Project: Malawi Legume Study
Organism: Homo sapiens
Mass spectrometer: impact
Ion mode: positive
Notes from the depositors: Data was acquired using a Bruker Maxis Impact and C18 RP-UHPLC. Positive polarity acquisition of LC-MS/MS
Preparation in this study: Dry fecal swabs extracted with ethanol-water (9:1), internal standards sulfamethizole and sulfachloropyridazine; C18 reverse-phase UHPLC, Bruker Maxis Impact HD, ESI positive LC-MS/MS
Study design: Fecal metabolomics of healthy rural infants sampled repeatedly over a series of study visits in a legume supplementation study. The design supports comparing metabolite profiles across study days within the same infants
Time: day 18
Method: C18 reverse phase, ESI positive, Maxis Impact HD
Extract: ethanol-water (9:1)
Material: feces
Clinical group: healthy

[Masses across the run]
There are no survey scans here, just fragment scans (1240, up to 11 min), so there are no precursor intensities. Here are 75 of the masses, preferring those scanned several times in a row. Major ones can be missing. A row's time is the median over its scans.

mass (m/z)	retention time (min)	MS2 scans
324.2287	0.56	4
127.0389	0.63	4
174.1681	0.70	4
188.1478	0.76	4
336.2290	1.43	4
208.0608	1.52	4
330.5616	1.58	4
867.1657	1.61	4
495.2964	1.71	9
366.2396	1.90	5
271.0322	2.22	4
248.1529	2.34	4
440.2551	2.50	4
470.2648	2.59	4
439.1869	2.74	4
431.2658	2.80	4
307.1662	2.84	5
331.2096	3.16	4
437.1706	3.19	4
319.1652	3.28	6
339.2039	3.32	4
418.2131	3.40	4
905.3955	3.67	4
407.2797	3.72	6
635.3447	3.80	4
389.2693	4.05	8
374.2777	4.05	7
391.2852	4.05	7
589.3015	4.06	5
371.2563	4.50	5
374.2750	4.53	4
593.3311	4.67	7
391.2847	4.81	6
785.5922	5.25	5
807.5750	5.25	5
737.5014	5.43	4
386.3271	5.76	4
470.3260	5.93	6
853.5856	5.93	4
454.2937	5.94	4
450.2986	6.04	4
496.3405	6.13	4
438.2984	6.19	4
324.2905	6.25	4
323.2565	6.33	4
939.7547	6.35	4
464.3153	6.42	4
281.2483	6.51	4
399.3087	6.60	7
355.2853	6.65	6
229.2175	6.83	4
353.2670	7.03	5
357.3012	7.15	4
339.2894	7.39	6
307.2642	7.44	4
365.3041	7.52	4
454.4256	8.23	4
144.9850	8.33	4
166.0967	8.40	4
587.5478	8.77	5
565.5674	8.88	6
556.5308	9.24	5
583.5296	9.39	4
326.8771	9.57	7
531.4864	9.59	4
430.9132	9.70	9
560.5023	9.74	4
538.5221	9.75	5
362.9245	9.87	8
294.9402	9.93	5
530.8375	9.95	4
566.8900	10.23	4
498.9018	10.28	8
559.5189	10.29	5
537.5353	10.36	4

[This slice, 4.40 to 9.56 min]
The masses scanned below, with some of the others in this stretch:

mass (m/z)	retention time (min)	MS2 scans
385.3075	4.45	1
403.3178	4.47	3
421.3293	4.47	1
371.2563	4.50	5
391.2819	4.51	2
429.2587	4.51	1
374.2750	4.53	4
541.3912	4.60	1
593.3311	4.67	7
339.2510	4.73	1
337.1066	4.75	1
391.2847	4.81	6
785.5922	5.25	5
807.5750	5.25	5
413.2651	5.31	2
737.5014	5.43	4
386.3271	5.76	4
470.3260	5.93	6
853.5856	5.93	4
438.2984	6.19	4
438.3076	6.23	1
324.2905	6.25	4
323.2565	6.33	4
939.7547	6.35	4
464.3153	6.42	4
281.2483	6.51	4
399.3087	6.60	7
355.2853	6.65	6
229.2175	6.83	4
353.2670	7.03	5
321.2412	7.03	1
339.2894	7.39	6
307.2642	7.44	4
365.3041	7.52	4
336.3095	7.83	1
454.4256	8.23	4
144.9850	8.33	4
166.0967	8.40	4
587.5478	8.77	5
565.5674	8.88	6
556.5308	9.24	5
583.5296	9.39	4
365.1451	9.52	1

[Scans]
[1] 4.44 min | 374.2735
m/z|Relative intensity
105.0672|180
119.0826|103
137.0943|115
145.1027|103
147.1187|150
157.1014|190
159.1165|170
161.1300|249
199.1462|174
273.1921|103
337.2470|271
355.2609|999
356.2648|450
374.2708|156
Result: By mass alone: 159.1165 C12H15+, 157.1014 C12H13+.

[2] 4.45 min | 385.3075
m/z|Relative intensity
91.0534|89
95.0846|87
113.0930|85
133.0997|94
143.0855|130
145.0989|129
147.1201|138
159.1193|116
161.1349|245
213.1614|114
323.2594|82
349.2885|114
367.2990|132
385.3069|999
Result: Best ion formula, uncertain: C26H41O2+. A better scan would help confirm this.

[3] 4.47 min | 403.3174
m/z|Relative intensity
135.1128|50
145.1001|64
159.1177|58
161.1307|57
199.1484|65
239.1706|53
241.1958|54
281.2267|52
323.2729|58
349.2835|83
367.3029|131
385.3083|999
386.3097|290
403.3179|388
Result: Best ion formula, uncertain: C26H43O3+. A better scan would help confirm this. (p = 0.87).
Peaks: m/z 145.1001 C11H13+; m/z 159.1177 C12H15+; m/z 199.1484 C15H19+; m/z 241.1958 C18H25+; m/z 323.2729 C24H35+; m/z 385.3083 C26H41O2+; m/z 403.3179 precursor

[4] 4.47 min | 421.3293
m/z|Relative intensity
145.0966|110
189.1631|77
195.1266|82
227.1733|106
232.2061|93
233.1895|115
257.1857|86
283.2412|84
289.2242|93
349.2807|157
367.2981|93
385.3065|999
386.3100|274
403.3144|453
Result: Best ion formula, uncertain: C26H45O4+.

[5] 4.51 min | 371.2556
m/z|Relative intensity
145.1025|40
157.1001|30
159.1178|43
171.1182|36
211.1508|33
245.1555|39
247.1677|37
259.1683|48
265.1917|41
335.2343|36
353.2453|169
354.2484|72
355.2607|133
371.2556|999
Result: C24H35O3+; most likely C24H38O5 as [M+H-2H2O]+. No structure assigned. (p = 0.73). Likely class: Steroids and steroid derivatives.
Peaks: m/z 145.1025 C11H13+; m/z 157.1001 C12H13+; m/z 159.1178 C12H15+; m/z 171.1182 C13H15+; m/z 245.1555 C16H21O2+; m/z 247.1677 C16H23O2+; m/z 259.1683 C17H23O2+; m/z 353.2453 C24H33O2+; m/z 371.2556 precursor

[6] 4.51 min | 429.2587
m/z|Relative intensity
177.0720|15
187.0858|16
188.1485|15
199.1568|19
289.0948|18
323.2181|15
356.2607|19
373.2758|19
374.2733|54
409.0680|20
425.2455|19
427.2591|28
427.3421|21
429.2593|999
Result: Best ion formula, uncertain: C24H38NaO5+. A better scan would help confirm this.

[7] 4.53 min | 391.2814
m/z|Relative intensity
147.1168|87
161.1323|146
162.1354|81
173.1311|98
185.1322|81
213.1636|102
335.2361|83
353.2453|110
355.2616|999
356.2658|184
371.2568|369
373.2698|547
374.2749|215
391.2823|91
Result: Best ion formula, uncertain: C22H40NaO4+. (p = 0.72).
Peaks: m/z 147.1168 C11H15+; m/z 161.1323 C12H17+; m/z 185.1322 C14H17+; m/z 213.1636 C16H21+; m/z 373.2698 C22H38NaO3+; m/z 391.2823 precursor

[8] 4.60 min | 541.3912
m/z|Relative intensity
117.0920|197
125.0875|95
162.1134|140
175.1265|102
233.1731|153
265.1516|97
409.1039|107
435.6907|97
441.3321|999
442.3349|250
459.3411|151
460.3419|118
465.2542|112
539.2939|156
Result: Best ion formula, uncertain: C27H57O10+. A better scan would help confirm this. Much of the strong signal is not assigned to this ion.

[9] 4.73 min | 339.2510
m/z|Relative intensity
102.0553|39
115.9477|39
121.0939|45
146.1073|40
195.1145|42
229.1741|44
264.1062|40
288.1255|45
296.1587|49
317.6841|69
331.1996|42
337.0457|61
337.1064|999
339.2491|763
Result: Best ion formula, uncertain: C18H36NaO4+. A better scan would help confirm this.

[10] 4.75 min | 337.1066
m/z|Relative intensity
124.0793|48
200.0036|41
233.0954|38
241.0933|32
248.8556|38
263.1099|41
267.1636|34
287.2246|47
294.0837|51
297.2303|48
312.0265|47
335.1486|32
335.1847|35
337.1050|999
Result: Composition C18H18NaO5+; not identified further. This ion alone may not settle the call.

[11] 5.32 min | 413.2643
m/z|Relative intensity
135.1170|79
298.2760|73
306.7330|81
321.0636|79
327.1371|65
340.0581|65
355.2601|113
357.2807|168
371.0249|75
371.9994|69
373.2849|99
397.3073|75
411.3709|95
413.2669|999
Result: Best ion formula, uncertain: C24H38NaO4+. A better scan would help confirm this.

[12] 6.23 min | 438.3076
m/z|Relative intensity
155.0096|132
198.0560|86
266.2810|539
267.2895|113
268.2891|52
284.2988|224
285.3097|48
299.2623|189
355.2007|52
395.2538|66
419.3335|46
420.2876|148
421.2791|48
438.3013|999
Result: No annotation.

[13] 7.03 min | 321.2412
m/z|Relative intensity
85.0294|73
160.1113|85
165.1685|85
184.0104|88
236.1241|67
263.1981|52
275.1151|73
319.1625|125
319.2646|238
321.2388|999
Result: Best ion formula, uncertain: C18H34NaO3+. This ion alone may not settle the call.

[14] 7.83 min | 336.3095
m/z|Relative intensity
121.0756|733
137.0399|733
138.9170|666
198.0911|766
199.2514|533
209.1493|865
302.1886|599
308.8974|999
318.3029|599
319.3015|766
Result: Best ion formula, uncertain: C21H39N2O+. The selected precursor is its M+1 isotope peak.

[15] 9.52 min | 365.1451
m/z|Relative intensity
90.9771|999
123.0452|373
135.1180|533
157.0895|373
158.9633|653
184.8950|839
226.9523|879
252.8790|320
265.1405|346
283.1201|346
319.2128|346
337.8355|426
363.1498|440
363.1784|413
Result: By mass alone: 135.1180 C10H15+, 123.0452 C7H7O2+.

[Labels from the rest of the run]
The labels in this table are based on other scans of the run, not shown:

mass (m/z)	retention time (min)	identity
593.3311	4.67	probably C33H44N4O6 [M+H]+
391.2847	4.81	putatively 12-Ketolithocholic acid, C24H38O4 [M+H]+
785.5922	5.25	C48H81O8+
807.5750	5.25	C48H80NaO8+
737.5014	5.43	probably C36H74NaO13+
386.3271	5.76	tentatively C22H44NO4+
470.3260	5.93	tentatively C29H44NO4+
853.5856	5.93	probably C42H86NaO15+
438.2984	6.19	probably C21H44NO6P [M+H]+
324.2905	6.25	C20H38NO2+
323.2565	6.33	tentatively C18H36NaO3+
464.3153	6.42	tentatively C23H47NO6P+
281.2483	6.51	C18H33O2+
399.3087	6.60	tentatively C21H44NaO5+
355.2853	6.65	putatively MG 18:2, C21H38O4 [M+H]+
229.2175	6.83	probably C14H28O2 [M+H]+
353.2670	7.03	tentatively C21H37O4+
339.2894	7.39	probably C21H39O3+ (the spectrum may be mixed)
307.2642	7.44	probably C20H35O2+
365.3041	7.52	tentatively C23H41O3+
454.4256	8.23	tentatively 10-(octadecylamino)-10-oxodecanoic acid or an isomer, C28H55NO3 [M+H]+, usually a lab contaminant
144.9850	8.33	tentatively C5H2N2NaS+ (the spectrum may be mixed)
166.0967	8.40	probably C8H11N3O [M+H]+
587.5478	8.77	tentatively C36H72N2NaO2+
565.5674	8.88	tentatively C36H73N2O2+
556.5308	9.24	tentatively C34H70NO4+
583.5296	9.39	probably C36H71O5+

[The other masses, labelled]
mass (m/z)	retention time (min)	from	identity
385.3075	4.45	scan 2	tentatively C26H41O2+
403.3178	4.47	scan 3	tentatively C26H43O3+
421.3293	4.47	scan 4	tentatively C26H45O4+
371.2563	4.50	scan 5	probably C24H38O5 [M+H-2H2O]+
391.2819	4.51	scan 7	tentatively C22H40NaO4+
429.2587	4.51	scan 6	tentatively C24H38NaO5+
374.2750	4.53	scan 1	unknown
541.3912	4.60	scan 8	tentatively C27H57O10+ (the spectrum may be mixed)
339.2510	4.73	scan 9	tentatively C18H36NaO4+
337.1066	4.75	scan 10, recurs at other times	probably C18H18NaO5+ (perhaps background, or a peak's tail)
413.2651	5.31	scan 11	tentatively C24H38NaO4+
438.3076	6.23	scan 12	unknown
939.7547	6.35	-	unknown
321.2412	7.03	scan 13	tentatively C18H34NaO3+
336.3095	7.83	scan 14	perhaps an isotope peak of C21H39N2O+
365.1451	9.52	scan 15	unknown